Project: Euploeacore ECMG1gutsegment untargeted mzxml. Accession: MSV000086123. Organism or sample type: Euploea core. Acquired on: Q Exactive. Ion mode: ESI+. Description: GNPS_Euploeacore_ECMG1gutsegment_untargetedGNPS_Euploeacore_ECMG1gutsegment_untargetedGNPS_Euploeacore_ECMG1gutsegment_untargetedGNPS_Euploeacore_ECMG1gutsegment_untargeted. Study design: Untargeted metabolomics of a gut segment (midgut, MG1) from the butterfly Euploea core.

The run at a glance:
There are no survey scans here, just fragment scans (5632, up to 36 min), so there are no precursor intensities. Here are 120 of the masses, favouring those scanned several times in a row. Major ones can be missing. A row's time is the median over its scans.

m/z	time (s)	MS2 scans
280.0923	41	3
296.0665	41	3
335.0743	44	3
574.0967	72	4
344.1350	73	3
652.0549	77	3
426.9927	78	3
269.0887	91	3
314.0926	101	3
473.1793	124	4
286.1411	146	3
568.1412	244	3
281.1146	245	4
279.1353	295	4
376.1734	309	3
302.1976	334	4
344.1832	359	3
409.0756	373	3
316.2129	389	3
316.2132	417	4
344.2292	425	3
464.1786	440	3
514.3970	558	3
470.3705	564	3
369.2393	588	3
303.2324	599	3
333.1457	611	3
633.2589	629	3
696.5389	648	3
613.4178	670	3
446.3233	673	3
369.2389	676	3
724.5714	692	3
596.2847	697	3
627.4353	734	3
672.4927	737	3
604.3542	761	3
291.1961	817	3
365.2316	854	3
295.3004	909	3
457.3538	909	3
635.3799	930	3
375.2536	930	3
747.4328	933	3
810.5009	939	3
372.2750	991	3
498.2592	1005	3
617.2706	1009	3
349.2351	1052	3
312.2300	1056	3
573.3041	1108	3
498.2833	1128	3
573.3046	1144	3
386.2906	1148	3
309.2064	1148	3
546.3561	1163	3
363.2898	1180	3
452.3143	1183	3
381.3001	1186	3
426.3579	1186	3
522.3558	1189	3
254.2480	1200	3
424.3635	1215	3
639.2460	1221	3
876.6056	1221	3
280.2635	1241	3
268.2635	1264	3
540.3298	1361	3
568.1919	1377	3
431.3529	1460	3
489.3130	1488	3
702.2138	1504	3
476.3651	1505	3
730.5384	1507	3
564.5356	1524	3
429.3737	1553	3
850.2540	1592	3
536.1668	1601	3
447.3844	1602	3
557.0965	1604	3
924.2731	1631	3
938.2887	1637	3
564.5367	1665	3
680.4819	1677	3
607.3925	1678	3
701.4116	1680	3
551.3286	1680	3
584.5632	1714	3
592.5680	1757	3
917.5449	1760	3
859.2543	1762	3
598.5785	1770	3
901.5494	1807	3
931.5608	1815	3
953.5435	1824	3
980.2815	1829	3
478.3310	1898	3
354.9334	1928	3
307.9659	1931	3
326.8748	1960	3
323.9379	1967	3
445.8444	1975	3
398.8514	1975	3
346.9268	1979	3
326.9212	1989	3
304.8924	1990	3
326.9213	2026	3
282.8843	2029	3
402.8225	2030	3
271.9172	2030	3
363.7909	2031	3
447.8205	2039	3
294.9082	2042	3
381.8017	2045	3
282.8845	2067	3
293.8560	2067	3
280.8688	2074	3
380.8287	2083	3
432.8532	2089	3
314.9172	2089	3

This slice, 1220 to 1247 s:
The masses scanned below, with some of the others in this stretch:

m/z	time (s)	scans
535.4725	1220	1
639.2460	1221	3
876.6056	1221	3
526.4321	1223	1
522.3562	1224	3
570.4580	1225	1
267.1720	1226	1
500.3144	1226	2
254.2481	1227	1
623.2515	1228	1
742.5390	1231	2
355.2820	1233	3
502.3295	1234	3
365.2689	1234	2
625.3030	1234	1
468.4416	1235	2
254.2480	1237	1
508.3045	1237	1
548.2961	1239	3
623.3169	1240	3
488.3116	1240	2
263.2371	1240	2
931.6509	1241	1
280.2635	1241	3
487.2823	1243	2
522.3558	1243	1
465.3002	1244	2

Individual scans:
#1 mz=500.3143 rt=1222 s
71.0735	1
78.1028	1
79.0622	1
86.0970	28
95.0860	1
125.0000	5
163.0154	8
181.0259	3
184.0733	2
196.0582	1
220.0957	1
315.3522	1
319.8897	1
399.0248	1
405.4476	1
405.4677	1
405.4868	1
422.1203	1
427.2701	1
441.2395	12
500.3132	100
A weak lead: LPC 18:3, C26H48NO7P, [M+H-H2O]+.
Fragment ions:
86.0970 C5H12N+
95.0860 C7H11+
125.0000 C2H6O4P+
163.0154 C5H8O4P+
181.0259 C5H10O5P+
184.0733 C5H15NO4P+
441.2395 C23H38O6P+
500.3132 C26H47NO6P+ precursor

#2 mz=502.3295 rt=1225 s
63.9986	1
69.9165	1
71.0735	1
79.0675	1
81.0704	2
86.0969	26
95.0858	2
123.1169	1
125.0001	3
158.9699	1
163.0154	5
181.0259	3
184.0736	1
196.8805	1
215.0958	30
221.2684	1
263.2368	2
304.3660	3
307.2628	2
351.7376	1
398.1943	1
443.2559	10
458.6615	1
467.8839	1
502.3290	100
Ion formula probably C26H49NO6P+.
Fragment ions:
81.0704 C6H9+
86.0969 C5H12N+
95.0858 C7H11+
125.0001 C2H6O4P+
163.0154 C5H8O4P+
181.0259 C5H10O5P+
184.0736 C5H15NO4P+
263.2368 C18H31O+
307.2628 C20H35O2+
443.2559 C23H40O6P+
502.3290 C26H49NO6P+ precursor

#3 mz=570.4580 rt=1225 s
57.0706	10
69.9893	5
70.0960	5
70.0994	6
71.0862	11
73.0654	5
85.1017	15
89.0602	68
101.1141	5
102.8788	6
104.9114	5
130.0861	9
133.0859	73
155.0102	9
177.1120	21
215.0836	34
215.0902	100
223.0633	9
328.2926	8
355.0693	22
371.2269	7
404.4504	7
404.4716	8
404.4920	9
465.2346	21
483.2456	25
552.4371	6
Ion formula probably C29H64NO9+.

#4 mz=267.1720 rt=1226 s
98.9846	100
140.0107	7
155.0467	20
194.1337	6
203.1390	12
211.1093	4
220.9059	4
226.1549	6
Putatively Tributyl phosphate (C12H27O4P, [M+H]+): CCCCOP(=O)(OCCCC)OCCCC. Compound class: Organic acids and derivatives / Organic phosphoric acids and derivatives.
Fragment ions:
98.9846 H4O4P+
155.0467 C4H12O4P+
211.1093 C8H20O4P+

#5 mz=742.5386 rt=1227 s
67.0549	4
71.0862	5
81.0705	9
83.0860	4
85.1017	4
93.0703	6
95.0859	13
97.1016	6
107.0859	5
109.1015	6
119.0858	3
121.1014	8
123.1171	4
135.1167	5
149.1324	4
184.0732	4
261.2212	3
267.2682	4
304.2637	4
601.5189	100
phosphatidylethanolamine; PE 36:3; C41H76NO8P; [M+H]+. Only the total of carbons and double bonds is known.
Fragment ions:
71.0862 C5H11+
81.0705 C6H9+
93.0703 C7H9+
95.0859 C7H11+
97.1016 C7H13+
107.0859 C8H11+
109.1015 C8H13+
121.1014 C9H13+
123.1171 C9H15+
135.1167 C10H15+
267.2682 C18H35O+
304.2637 C20H34NO+
601.5189 C39H69O4+

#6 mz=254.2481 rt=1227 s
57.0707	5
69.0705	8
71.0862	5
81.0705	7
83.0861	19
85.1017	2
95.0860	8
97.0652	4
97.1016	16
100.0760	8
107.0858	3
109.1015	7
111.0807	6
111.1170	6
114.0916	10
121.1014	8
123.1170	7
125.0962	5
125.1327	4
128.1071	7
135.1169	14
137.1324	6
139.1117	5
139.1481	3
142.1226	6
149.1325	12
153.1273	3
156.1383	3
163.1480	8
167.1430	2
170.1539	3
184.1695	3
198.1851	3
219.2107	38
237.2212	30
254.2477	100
Likely formula C16H31NO ([M+H]+, ion C16H32NO+). Likely class: Fatty Acyls.
Fragment ions:
57.0707 C4H9+
69.0705 C5H9+
71.0862 C5H11+
81.0705 C6H9+
83.0861 C6H11+
85.1017 C6H13+
95.0860 C7H11+
97.0652 C6H9O+
97.1016 C7H13+
100.0760 C5H10NO+
107.0858 C8H11+
109.1015 C8H13+
111.0807 C7H11O+
111.1170 C8H15+
114.0916 C6H12NO+
121.1014 C9H13+
123.1170 C9H15+
125.0962 C8H13O+
125.1327 C9H17+
128.1071 C7H14NO+
135.1169 C10H15+
137.1324 C10H17+
139.1117 C9H15O+
139.1481 C10H19+
142.1226 C8H16NO+
153.1273 C10H17O+
156.1383 C9H18NO+
167.1430 C11H19O+
170.1539 C10H20NO+
184.1695 C11H22NO+
198.1851 C12H24NO+
219.2107 C16H27+
237.2212 C16H29O+
254.2477 C16H32NO+ precursor

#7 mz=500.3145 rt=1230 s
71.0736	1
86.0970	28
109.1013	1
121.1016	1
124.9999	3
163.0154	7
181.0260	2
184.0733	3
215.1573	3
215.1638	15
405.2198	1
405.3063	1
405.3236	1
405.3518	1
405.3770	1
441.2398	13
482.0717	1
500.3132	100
A weak lead: LPC 18:3, C26H48NO7P, [M+H-H2O]+.
Fragment ions:
86.0970 C5H12N+
121.1016 C9H13+
124.9999 C2H6O4P+
163.0154 C5H8O4P+
181.0260 C5H10O5P+
184.0733 C5H15NO4P+
215.1638 C12H23O3+
405.2198 C23H34O4P+
441.2398 C23H38O6P+
500.3132 C26H47NO6P+ precursor

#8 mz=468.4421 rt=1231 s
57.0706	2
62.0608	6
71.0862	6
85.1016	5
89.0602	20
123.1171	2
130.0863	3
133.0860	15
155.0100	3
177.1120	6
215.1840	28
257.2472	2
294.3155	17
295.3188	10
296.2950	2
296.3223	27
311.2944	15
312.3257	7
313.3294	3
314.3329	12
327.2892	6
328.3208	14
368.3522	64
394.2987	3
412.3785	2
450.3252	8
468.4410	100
Ion formula probably C29H58NO3+.
Chance of each structure for C29H57NO3 [M+H]+:
CCCCCCCCCCCCCCCCCC(=O)OCCN1C(C)(C)CC(O)CC1(C)C 12%
other 88%
Fragment ions:
62.0608 C2H8NO+
71.0862 C5H11+
85.1016 C6H13+
130.0863 C6H12NO2+
294.3155 C20H40N+
311.2944 C20H39O2+
312.3257 C20H42NO+
327.2892 C20H39O3+
328.3208 C20H42NO2+
368.3522 C23H46NO2+
468.4410 C29H58NO3+ precursor

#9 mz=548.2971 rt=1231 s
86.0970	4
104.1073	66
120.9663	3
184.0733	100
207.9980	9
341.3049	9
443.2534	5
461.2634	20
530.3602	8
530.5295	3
Ion formula probably C24H48NNaO9P+. Likely class: Glycerophospholipids. This scan alone may not settle the call.
Fragment ions:
86.0970 C5H12N+
104.1073 C5H14NO+
207.9980 C3H8NNaO6P+
341.3049 C21H41O3+
443.2534 C21H41NaO6P+
461.2634 C21H43NaO7P+

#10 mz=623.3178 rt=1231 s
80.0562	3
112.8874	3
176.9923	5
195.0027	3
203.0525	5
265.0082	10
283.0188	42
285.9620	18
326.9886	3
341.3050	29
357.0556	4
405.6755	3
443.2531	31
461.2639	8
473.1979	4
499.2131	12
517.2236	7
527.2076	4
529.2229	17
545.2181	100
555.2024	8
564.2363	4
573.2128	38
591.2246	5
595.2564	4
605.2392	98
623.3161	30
Ion formula probably C27H53NaO12P+. Much of the strong signal is not assigned to this ion.

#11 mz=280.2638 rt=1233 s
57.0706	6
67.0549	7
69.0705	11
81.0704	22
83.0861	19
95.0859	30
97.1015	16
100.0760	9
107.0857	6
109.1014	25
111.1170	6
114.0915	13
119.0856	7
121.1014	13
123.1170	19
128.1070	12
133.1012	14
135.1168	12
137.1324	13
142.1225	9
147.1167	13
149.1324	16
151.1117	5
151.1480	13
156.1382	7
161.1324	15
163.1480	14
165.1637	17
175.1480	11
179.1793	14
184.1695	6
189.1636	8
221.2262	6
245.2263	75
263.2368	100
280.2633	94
Probably FA 18:2 amide, C18H33NO, as [M+H]+.
Fragment ions:
57.0706 C4H9+
67.0549 C5H7+
69.0705 C5H9+
81.0704 C6H9+
83.0861 C6H11+
95.0859 C7H11+
97.1015 C7H13+
100.0760 C5H10NO+
107.0857 C8H11+
109.1014 C8H13+
111.1170 C8H15+
114.0915 C6H12NO+
119.0856 C9H11+
121.1014 C9H13+
123.1170 C9H15+
128.1070 C7H14NO+
133.1012 C10H13+
135.1168 C10H15+
137.1324 C10H17+
142.1225 C8H16NO+
147.1167 C11H15+
149.1324 C11H17+
151.1117 C10H15O+
151.1480 C11H19+
156.1382 C9H18NO+
163.1480 C12H19+
165.1637 C12H21+
179.1793 C13H23+
184.1695 C11H22NO+
221.2262 C16H29+
245.2263 C18H29+
263.2368 C18H31O+
280.2633 C18H34NO+ precursor

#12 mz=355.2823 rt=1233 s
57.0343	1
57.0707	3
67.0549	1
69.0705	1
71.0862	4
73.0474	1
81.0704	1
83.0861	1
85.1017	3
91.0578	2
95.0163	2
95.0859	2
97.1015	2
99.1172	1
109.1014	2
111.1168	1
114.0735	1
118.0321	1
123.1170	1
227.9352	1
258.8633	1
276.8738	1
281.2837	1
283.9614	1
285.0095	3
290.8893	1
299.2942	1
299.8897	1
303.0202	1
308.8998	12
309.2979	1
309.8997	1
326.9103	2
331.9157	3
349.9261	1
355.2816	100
Small ions: 123.1170 C9H15+, 111.1168 C8H15+, 109.1014 C8H13+, 97.1015 C7H13+, 95.0859 C7H11+, 85.1017 C6H13+, 83.0861 C6H11+, 81.0704 C6H9+, 71.0862 C5H11+, 69.0705 C5H9+, 67.0549 C5H7+, 57.0707 C4H9+, 57.0343 C3H5O+. No confident formula. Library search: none.

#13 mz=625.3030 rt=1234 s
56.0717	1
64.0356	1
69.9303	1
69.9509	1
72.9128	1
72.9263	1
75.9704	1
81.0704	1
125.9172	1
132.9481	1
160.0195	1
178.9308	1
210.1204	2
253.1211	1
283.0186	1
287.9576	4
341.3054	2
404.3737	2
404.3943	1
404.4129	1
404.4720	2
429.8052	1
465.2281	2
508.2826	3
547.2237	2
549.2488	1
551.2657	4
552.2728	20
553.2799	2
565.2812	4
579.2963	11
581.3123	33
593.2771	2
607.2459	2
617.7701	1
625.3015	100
The ion is C36H41N4O6+. Likely class: Tetrapyrroles and derivatives.
Chance of each structure for C36H40N4O6 [M+H]+:
C=Cc1c(C)c2cc3nc(c(CC(=O)OC)c4nc(cc5[nH]c(cc1[nH]2)c(C)c5CC)C(C)=C4C(=O)O)C(CCC(=O)OC)C3C 40%
C=Cc1c2[nH]c(c1C)C=c1[nH]c(c(C)c1CC(=O)O)=Cc1[nH]c(c(CCC(=O)OC)c1C)C=c1[nH]c(c(C)c1CCC(=O)OC)=C2 (in silico) 3%
other 57%
Fragment ions:
547.2237 C34H31N2O5+
549.2488 C33H33N4O4+
551.2657 C33H35N4O4+
552.2728 C35H38NO5+
553.2799 C33H37N4O4+
565.2812 C34H37N4O4+
579.2963 C35H39N4O4+
581.3123 C35H41N4O4+
593.2771 C35H37N4O5+
625.3015 C36H41N4O6+ precursor

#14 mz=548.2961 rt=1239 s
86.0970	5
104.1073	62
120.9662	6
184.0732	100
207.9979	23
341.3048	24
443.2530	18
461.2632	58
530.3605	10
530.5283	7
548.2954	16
The ion is C24H48NNaO9P+. Likely class: Glycerophospholipids.
Fragment ions:
86.0970 C5H12N+
104.1073 C5H14NO+
207.9979 C3H8NNaO6P+
341.3048 C21H41O3+
443.2530 C21H41NaO6P+
461.2632 C21H43NaO7P+
548.2954 C24H48NNaO9P+ precursor

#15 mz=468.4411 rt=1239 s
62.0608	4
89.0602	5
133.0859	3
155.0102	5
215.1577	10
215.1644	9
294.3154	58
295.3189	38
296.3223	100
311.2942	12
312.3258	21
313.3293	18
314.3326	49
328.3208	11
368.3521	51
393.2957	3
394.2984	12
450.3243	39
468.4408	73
Ion formula probably C29H58NO3+.

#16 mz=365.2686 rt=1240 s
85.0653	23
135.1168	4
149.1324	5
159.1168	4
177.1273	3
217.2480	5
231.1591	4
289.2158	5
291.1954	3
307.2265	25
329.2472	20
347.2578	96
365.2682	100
The ion is C22H37O4+.
Fragment ions:
85.0653 C5H9O+
135.1168 C10H15+
149.1324 C11H17+
159.1168 C12H15+
231.1591 C12H23O4+
289.2158 C19H29O2+
307.2265 C19H31O3+
329.2472 C22H33O2+
347.2578 C22H35O3+
365.2682 C22H37O4+ precursor

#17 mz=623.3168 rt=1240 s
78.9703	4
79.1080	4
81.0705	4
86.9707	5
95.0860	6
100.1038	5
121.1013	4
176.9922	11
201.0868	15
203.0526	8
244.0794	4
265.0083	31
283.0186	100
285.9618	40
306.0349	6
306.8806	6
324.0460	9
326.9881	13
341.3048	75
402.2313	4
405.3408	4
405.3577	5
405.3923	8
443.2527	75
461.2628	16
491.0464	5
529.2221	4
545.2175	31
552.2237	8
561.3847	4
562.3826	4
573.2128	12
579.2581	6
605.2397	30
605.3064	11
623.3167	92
Probably LPI 18:0, C27H53O12P, as [M+Na]+.
Fragment ions:
81.0705 C6H9+
95.0860 C7H11+
121.1013 C9H13+
176.9922 C3H7NaO5P+
203.0526 C6H12NaO6+
265.0083 C6H11NaO8P+
283.0186 C6H13NaO9P+
341.3048 C21H41O3+
405.3577 C23H49O5+
443.2527 C21H41NaO6P+
461.2628 C21H43NaO7P+
605.3064 C27H51NaO11P+
623.3167 C27H53NaO12P+ precursor

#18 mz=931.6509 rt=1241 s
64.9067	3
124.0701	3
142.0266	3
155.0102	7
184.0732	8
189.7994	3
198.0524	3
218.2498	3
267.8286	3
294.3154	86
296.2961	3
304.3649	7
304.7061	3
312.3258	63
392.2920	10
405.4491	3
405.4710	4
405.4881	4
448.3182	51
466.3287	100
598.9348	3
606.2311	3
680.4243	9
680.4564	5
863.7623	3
Ion formula probably C46H97N2O12P2+.
Fragment ions:
155.0102 C3H8O5P+
184.0732 C5H15NO4P+
294.3154 C20H40N+
312.3258 C20H42NO+
392.2920 C20H43NO4P+
448.3182 C23H47NO5P+
466.3287 C23H49NO6P+
680.4243 C30H68NO11P2+

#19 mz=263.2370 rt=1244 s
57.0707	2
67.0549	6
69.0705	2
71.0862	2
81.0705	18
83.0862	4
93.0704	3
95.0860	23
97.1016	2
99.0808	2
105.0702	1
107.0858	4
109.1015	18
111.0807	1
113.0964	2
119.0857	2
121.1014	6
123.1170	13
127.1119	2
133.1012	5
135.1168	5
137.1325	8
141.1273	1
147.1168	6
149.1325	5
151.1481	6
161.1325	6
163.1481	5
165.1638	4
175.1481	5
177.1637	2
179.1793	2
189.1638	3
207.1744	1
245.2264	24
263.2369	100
Comes out with scan 11, and the two masses fit one molecule, C18H33NO, as [M+H]+ there and [M+H-NH3]+ here. So this ion is probably C18H31O+.
Fragment ions:
57.0707 C4H9+
67.0549 C5H7+
69.0705 C5H9+
71.0862 C5H11+
81.0705 C6H9+
83.0862 C6H11+
93.0704 C7H9+
95.0860 C7H11+
97.1016 C7H13+
99.0808 C6H11O+
105.0702 C8H9+
107.0858 C8H11+
109.1015 C8H13+
111.0807 C7H11O+
113.0964 C7H13O+
119.0857 C9H11+
121.1014 C9H13+
123.1170 C9H15+
127.1119 C8H15O+
133.1012 C10H13+
135.1168 C10H15+
137.1325 C10H17+
141.1273 C9H17O+
147.1168 C11H15+
149.1325 C11H17+
151.1481 C11H19+
161.1325 C12H17+
163.1481 C12H19+
165.1638 C12H21+
175.1481 C13H19+
177.1637 C13H21+
179.1793 C13H23+
189.1638 C14H21+
207.1744 C14H23O+
245.2264 C18H29+
263.2369 C18H31O+ precursor

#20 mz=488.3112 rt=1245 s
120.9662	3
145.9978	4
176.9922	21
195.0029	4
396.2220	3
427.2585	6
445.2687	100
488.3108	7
Probably LPE O-18:1, C23H48NO6P, as [M+Na]+.
Fragment ions:
176.9922 C3H7NaO5P+
195.0029 C3H9NaO6P+
427.2585 C21H41NaO5P+
445.2687 C21H43NaO6P+
488.3108 C23H48NNaO6P+ precursor

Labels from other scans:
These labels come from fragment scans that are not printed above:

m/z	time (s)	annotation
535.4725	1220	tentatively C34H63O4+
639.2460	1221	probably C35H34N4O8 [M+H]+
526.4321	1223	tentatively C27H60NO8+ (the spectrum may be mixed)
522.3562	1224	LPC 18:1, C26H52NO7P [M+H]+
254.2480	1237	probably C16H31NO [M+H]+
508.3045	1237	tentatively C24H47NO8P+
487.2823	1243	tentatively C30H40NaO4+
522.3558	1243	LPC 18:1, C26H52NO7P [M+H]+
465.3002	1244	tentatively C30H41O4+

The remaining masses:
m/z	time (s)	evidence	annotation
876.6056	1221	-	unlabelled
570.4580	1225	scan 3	tentatively C29H64NO9+
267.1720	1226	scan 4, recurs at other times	putatively Tributyl phosphate, C12H27O4P [M+H]+, usually a lab contaminant (perhaps background, or a peak's tail)
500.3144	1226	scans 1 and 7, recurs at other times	tentatively LPC 18:3, C26H48NO7P [M+H-H2O]+ (perhaps background, or a peak's tail)
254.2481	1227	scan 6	probably C16H31NO [M+H]+
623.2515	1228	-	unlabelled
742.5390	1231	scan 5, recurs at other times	PE 36:3, C41H76NO8P [M+H]+ (perhaps background, or a peak's tail)
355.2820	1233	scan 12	unlabelled
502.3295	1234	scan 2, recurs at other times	tentatively C26H49NO6P+ (perhaps background, or a peak's tail)
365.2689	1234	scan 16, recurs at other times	C22H37O4+ (perhaps background, or a peak's tail)
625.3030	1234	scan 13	C36H41N4O6+
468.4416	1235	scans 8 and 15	tentatively C29H58NO3+
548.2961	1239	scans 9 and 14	tentatively C24H48NNaO9P+
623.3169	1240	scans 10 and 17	likely LPI 18:0, C27H53O12P [M+Na]+
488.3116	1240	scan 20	likely LPE O-18:1, C23H48NO6P [M+Na]+
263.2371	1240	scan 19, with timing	probably [M+H-NH3]+ of the molecule that gives 280.2635 (likely FA 18:2 amide)
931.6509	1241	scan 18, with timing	probably [2M+H]+ of the molecule that gives 488.3116 (likely LPE O-18:1)
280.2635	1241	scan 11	likely FA 18:2 amide, C18H33NO [M+H]+

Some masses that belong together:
- At 1240 s, 2 masses probably come from one molecule, likely LPE O-18:1 (C23H48NO6P): 488.3116 [M+Na]+ and 931.6509 [2M+H]+.
- At 1241 s, 2 masses probably come from one molecule, likely FA 18:2 amide (C18H33NO): 280.2635 [M+H]+ and 263.2371 [M+H-NH3]+.